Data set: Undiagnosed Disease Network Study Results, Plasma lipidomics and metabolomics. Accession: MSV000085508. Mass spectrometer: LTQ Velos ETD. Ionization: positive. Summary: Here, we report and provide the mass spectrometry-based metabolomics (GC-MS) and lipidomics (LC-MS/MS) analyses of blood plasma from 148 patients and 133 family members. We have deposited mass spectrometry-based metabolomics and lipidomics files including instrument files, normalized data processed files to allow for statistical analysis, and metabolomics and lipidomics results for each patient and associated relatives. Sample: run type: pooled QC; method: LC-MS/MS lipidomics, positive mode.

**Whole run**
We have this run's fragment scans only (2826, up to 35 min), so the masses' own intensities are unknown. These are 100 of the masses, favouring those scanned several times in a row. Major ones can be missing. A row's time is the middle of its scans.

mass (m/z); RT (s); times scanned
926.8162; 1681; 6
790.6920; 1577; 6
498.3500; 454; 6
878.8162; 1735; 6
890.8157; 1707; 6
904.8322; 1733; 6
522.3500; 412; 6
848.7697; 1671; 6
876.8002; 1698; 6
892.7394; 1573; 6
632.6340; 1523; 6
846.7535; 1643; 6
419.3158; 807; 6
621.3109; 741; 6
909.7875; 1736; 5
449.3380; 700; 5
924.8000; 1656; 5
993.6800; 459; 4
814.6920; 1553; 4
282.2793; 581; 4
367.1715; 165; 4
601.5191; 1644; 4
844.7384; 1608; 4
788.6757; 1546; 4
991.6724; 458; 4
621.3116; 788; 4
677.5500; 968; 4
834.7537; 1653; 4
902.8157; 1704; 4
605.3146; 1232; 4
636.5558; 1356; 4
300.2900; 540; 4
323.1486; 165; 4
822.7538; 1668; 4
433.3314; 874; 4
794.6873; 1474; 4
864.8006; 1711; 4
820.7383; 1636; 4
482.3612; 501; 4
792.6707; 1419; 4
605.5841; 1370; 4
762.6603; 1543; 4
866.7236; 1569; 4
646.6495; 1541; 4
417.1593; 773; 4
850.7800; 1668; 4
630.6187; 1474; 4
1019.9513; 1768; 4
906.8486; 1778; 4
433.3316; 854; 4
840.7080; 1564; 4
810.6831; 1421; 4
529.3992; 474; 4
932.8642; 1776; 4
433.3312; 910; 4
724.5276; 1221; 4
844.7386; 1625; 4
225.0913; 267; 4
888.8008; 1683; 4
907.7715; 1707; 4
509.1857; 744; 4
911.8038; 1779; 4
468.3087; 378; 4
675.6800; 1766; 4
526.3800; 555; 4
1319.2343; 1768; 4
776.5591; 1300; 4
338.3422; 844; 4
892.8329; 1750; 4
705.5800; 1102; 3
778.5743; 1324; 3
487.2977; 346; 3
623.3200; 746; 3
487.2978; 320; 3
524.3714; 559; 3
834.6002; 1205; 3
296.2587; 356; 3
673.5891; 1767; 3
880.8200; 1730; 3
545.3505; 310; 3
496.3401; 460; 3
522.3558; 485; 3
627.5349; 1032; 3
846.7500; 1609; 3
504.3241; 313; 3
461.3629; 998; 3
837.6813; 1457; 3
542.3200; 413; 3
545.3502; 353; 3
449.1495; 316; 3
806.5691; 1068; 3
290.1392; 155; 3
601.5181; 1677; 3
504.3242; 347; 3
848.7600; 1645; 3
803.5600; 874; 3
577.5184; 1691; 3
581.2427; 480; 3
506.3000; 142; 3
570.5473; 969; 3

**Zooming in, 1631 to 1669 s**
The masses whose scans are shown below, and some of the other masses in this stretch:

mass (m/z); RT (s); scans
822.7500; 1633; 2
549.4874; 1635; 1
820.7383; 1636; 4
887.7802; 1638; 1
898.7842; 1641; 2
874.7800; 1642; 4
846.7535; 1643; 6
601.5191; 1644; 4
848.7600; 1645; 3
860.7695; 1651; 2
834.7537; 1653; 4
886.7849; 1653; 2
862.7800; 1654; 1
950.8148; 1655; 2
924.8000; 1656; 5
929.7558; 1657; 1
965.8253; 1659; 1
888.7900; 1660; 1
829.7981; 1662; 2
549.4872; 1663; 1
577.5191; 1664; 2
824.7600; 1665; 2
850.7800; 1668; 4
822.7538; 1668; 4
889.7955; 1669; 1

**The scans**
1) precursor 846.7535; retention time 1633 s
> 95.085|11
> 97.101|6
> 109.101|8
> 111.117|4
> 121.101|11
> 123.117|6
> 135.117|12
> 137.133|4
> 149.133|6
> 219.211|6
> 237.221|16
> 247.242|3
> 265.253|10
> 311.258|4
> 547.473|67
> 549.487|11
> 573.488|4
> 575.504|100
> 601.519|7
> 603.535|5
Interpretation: Lipid: TG 50:3 (C53H96O6, [M+NH4]+).
Peak assignments: 603.535 C39H71O4+; 601.519 C39H69O4+; 575.504 C37H67O4+; 573.488 C37H65O4+; 549.487 C35H65O4+; 547.473 C35H63O4+; 311.258 C19H35O3+; 265.253 C18H33O+; 237.221 C16H29O+; 219.211 C16H27+; 149.133 C11H17+; 137.133 C10H17+; 135.117 C10H15+; 123.117 C9H15+; 121.101 C9H13+; 111.117 C8H15+; 109.101 C8H13+; 97.101 C7H13+; 95.085 C7H11+

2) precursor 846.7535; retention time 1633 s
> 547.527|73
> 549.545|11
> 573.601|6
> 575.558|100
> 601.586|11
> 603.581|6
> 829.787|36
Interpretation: The ion is C53H100NO6+. This scan alone may not settle the call.

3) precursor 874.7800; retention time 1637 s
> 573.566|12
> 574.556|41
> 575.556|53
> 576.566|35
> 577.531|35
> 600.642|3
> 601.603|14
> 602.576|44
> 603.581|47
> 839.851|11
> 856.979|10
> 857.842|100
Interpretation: Tentative composition C55H102NO6+. The selected precursor is its M+2 isotope peak.

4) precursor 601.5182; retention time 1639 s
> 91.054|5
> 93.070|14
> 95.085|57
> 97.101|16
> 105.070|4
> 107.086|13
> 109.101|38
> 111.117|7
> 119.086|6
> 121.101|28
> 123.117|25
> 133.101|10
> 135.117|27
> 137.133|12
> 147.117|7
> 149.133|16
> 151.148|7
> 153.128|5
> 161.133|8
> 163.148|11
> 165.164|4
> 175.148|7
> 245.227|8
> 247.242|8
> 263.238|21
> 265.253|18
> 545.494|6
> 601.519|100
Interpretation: Tentative composition C39H69O4+. Estimated probability 0.85.
Peak assignments: 601.519 precursor; 545.494 C36H65O3+; 265.253 C18H33O+; 263.238 C18H31O+; 247.242 C18H31+; 245.227 C18H29+; 175.148 C13H19+; 165.164 C12H21+; 163.148 C12H19+; 161.133 C12H17+; 153.128 C10H17O+; 151.148 C11H19+; 149.133 C11H17+; 147.117 C11H15+; 137.133 C10H17+; 135.117 C10H15+; 133.101 C10H13+; 123.117 C9H15+; 121.101 C9H13+; 119.086 C9H11+; 111.117 C8H15+; 109.101 C8H13+; 107.086 C8H11+; 105.070 C8H9+; 97.101 C7H13+; 95.085 C7H11+; 93.070 C7H9+; 91.054 C7H7+

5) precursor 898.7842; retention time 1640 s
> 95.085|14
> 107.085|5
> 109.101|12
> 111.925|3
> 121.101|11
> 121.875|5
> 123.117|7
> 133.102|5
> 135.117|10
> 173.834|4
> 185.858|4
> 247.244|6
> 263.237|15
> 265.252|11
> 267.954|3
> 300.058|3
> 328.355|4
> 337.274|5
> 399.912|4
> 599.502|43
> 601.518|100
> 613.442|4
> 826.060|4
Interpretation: Lipid: TG 54:5 (C57H100O6, [M+NH4]+).
Peak assignments: 601.518 C39H69O4+; 599.502 C39H67O4+; 337.274 C21H37O3+; 265.252 C18H33O+; 263.237 C18H31O+; 135.117 C10H15+; 133.102 C10H13+; 123.117 C9H15+; 121.101 C9H13+; 109.101 C8H13+; 107.085 C8H11+; 95.085 C7H11+

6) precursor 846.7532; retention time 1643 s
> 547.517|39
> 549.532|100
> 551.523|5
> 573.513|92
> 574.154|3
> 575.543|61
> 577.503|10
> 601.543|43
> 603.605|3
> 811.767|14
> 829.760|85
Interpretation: Tentative composition C53H100NO6+.

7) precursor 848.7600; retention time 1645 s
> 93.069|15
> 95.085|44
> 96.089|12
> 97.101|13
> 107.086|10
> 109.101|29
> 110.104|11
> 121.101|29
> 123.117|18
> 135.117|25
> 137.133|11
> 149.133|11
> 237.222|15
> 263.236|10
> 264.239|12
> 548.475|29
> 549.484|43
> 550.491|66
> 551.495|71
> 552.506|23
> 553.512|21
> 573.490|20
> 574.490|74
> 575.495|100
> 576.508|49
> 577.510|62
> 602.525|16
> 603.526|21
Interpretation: The ion is C53H100NO6+. The selected precursor is its M+2 isotope peak.

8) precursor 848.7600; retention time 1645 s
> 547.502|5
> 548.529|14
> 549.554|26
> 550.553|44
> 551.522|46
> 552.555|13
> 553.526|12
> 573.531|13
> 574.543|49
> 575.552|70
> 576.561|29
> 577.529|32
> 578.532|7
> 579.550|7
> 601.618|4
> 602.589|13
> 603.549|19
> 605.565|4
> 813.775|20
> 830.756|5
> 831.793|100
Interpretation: Tentative composition C53H100NO6+. The selected precursor is its M+2 isotope peak.

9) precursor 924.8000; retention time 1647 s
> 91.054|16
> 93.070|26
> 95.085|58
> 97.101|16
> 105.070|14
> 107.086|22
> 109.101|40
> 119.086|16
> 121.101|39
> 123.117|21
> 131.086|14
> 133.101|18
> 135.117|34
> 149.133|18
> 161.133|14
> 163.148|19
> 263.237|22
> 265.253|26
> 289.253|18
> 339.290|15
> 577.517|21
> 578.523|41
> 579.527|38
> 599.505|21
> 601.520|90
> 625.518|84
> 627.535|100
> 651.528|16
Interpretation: Lipid: TG 56:6 (C59H102O6, [M+NH4]+).
Peak assignments: 627.535 C41H71O4+; 625.518 C41H69O4+; 601.520 C39H69O4+; 599.505 C39H67O4+; 577.517 C37H69O4+; 339.290 C21H39O3+; 289.253 C20H33O+; 265.253 C18H33O+; 263.237 C18H31O+; 163.148 C12H19+; 161.133 C12H17+; 149.133 C11H17+; 135.117 C10H15+; 133.101 C10H13+; 131.086 C10H11+; 123.117 C9H15+; 121.101 C9H13+; 119.086 C9H11+; 109.101 C8H13+; 107.086 C8H11+; 105.070 C8H9+; 97.101 C7H13+; 95.085 C7H11+; 93.070 C7H9+; 91.054 C7H7+

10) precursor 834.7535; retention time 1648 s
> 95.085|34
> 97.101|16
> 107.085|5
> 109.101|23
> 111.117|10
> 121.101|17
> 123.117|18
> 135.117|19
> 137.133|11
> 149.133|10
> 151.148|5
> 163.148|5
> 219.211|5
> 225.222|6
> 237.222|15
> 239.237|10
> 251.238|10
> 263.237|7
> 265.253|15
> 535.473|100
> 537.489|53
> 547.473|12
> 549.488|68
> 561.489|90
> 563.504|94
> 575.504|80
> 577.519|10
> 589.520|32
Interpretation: Lipid: TG 49:2 (C52H96O6, [M+NH4]+).
Peak assignments: 589.520 C38H69O4+; 577.519 C37H69O4+; 575.504 C37H67O4+; 563.504 C36H67O4+; 561.489 C36H65O4+; 549.488 C35H65O4+; 547.473 C35H63O4+; 537.489 C34H65O4+; 535.473 C34H63O4+; 265.253 C18H33O+; 263.237 C18H31O+; 251.238 C17H31O+; 239.237 C16H31O+; 237.222 C16H29O+; 225.222 C15H29O+; 219.211 C16H27+; 163.148 C12H19+; 151.148 C11H19+; 149.133 C11H17+; 137.133 C10H17+; 135.117 C10H15+; 123.117 C9H15+; 121.101 C9H13+; 111.117 C8H15+; 109.101 C8H13+; 107.085 C8H11+; 97.101 C7H13+; 95.085 C7H11+

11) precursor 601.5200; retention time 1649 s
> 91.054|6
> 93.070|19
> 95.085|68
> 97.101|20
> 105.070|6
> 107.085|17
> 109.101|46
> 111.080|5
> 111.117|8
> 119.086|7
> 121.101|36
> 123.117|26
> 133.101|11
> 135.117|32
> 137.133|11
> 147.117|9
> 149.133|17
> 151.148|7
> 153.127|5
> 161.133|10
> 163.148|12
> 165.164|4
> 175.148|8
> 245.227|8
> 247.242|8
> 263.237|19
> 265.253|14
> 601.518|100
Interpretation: C39H69O4+; most likely C39H70O5 as [M+H-H2O]+. No structure assigned. Estimated probability 0.84.
Peak assignments: 601.518 precursor; 265.253 C18H33O+; 263.237 C18H31O+; 247.242 C18H31+; 245.227 C18H29+; 175.148 C13H19+; 165.164 C12H21+; 163.148 C12H19+; 161.133 C12H17+; 153.127 C10H17O+; 151.148 C11H19+; 149.133 C11H17+; 147.117 C11H15+; 137.133 C10H17+; 135.117 C10H15+; 133.101 C10H13+; 123.117 C9H15+; 121.101 C9H13+; 119.086 C9H11+; 111.117 C8H15+; 111.080 C7H11O+; 109.101 C8H13+; 107.085 C8H11+; 105.070 C8H9+; 97.101 C7H13+; 95.085 C7H11+; 93.070 C7H9+; 91.054 C7H7+

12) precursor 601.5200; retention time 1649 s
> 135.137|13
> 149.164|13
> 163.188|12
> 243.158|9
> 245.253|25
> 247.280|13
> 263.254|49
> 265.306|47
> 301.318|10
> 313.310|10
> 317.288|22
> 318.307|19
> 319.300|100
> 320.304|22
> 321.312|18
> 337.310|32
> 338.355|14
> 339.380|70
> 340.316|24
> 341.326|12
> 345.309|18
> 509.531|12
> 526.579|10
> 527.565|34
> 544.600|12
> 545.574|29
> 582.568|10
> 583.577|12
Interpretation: Tentative composition C39H69O4+.

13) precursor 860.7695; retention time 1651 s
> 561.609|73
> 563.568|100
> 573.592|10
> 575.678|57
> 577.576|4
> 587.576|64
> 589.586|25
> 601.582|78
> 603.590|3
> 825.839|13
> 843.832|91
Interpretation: Tentative composition C54H102NO6+.

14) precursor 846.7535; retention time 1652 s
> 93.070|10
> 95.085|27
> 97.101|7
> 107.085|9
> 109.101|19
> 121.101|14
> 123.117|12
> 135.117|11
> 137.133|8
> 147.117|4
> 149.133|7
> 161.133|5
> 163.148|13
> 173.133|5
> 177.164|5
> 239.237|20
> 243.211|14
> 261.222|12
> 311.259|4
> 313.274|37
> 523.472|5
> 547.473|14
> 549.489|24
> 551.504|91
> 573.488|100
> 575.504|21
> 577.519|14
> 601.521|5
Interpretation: [M+NH4]+ of TG 50:3, C53H96O6 (rule-based lipid annotation).
Peak assignments: 601.521 C39H69O4+; 577.519 C37H69O4+; 575.504 C37H67O4+; 573.488 C37H65O4+; 551.504 C35H67O4+; 549.489 C35H65O4+; 547.473 C35H63O4+; 523.472 C33H63O4+; 313.274 C19H37O3+; 311.259 C19H35O3+; 261.222 C18H29O+; 243.211 C18H27+; 239.237 C16H31O+; 177.164 C13H21+; 173.133 C13H17+; 163.148 C12H19+; 161.133 C12H17+; 149.133 C11H17+; 137.133 C10H17+; 135.117 C10H15+; 123.117 C9H15+; 121.101 C9H13+; 109.101 C8H13+; 107.085 C8H11+; 97.101 C7H13+; 95.085 C7H11+; 93.070 C7H9+

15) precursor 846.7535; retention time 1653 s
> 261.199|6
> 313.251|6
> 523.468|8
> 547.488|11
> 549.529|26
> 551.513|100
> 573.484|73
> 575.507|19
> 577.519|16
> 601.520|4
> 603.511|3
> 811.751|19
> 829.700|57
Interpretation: [M+NH4]+ of TG 50:3, C53H96O6 (rule-based lipid annotation).
Peak assignments: 601.520 C39H69O4+; 577.519 C37H69O4+

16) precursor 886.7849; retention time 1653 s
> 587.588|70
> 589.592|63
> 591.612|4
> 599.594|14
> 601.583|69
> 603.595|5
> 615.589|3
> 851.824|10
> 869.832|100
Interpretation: Tentative composition C56H104NO6+.

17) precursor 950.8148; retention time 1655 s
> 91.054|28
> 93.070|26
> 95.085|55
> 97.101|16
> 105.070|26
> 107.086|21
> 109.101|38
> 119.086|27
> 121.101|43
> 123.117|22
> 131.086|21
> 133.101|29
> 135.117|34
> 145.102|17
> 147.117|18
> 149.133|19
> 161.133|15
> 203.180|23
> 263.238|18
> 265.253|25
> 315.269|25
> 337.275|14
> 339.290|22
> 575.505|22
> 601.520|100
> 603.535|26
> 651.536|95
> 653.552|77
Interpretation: triacylglycerol; TG 58:7; C61H104O6; [M+NH4]+.
Peak assignments: 653.552 C43H73O4+; 651.536 C43H71O4+; 603.535 C39H71O4+; 601.520 C39H69O4+; 575.505 C37H67O4+; 339.290 C21H39O3+; 337.275 C21H37O3+; 315.269 C22H35O+; 265.253 C18H33O+; 263.238 C18H31O+; 203.180 C15H23+; 161.133 C12H17+; 149.133 C11H17+; 147.117 C11H15+; 145.102 C11H13+; 135.117 C10H15+; 133.101 C10H13+; 131.086 C10H11+; 123.117 C9H15+; 121.101 C9H13+; 119.086 C9H11+; 109.101 C8H13+; 107.086 C8H11+; 105.070 C8H9+; 97.101 C7H13+; 95.085 C7H11+; 93.070 C7H9+; 91.054 C7H7+

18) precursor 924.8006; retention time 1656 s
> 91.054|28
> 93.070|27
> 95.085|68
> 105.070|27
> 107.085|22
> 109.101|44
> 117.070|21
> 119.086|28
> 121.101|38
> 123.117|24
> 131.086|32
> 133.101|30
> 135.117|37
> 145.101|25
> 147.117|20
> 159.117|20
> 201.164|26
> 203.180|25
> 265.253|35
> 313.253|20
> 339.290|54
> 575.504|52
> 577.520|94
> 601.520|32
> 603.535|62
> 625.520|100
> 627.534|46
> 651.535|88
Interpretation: [M+NH4]+ of TG 56:6, C59H102O6 (rule-based lipid annotation).
Peak assignments: 651.535 C43H71O4+; 627.534 C41H71O4+; 625.520 C41H69O4+; 603.535 C39H71O4+; 601.520 C39H69O4+; 577.520 C37H69O4+; 575.504 C37H67O4+; 339.290 C21H39O3+; 313.253 C22H33O+; 265.253 C18H33O+; 203.180 C15H23+; 201.164 C15H21+; 159.117 C12H15+; 147.117 C11H15+; 145.101 C11H13+; 135.117 C10H15+; 133.101 C10H13+; 131.086 C10H11+; 123.117 C9H15+; 121.101 C9H13+; 119.086 C9H11+; 117.070 C9H9+; 109.101 C8H13+; 107.085 C8H11+; 105.070 C8H9+; 95.085 C7H11+; 93.070 C7H9+; 91.054 C7H7+

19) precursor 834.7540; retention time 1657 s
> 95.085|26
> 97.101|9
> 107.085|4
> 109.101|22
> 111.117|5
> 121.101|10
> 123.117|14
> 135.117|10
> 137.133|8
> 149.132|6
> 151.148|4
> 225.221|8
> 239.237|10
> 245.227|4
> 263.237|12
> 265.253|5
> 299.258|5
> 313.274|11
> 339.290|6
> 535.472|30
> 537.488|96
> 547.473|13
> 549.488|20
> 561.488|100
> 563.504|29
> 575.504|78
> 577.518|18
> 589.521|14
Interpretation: Level 3: TG 49:2 | C52H96O6 | [M+NH4]+.
Peak assignments: 589.521 C38H69O4+; 577.518 C37H69O4+; 575.504 C37H67O4+; 563.504 C36H67O4+; 561.488 C36H65O4+; 549.488 C35H65O4+; 547.473 C35H63O4+; 537.488 C34H65O4+; 535.472 C34H63O4+; 339.290 C21H39O3+; 313.274 C19H37O3+; 299.258 C18H35O3+; 265.253 C18H33O+; 263.237 C18H31O+; 245.227 C18H29+; 239.237 C16H31O+; 225.221 C15H29O+; 151.148 C11H19+; 149.132 C11H17+; 137.133 C10H17+; 135.117 C10H15+; 123.117 C9H15+; 121.101 C9H13+; 111.117 C8H15+; 109.101 C8H13+; 107.085 C8H11+; 97.101 C7H13+; 95.085 C7H11+

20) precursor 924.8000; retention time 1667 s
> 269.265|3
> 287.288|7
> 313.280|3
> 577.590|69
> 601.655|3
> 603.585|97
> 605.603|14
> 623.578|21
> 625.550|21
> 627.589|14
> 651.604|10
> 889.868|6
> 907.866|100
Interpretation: Tentative composition C59H106NO6+. This scan alone may not settle the call. Estimated probability 0.78.
Peak assignments: 623.578 C43H75O2+; 605.603 C44H77+; 603.585 C44H75+; 577.590 C39H77O2+

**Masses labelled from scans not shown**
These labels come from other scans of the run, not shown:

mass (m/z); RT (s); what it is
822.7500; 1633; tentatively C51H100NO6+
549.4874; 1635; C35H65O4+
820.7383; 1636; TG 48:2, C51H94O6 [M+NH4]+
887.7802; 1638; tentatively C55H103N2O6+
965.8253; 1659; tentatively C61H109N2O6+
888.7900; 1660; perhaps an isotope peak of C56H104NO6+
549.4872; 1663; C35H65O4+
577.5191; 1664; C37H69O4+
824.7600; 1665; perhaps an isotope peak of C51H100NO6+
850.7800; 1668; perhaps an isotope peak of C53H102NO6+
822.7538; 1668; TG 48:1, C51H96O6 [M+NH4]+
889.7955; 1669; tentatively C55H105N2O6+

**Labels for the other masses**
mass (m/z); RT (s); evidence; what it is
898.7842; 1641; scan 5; TG 54:5, C57H100O6 [M+NH4]+
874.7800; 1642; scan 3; perhaps an isotope peak of C55H102NO6+
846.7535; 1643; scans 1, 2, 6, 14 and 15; TG 50:3, C53H96O6 [M+NH4]+
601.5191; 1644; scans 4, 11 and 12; probably C39H70O5 [M+H-H2O]+
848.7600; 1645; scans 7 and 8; perhaps an isotope peak of C53H100NO6+
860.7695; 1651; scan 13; tentatively C54H102NO6+
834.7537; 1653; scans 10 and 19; TG 49:2, C52H96O6 [M+NH4]+
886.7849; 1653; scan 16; tentatively C56H104NO6+
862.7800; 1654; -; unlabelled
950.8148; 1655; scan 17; TG 58:7, C61H104O6 [M+NH4]+
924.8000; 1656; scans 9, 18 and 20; TG 56:6, C59H102O6 [M+NH4]+
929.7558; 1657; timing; probably [M+Na]+ of the molecule that gives 924.8000 (TG 56:6)
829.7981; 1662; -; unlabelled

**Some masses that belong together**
- At 1656 s, 2 masses probably come from one molecule, TG 56:6 (C59H102O6): 924.8000 [M+NH4]+ and 929.7558 [M+Na]+.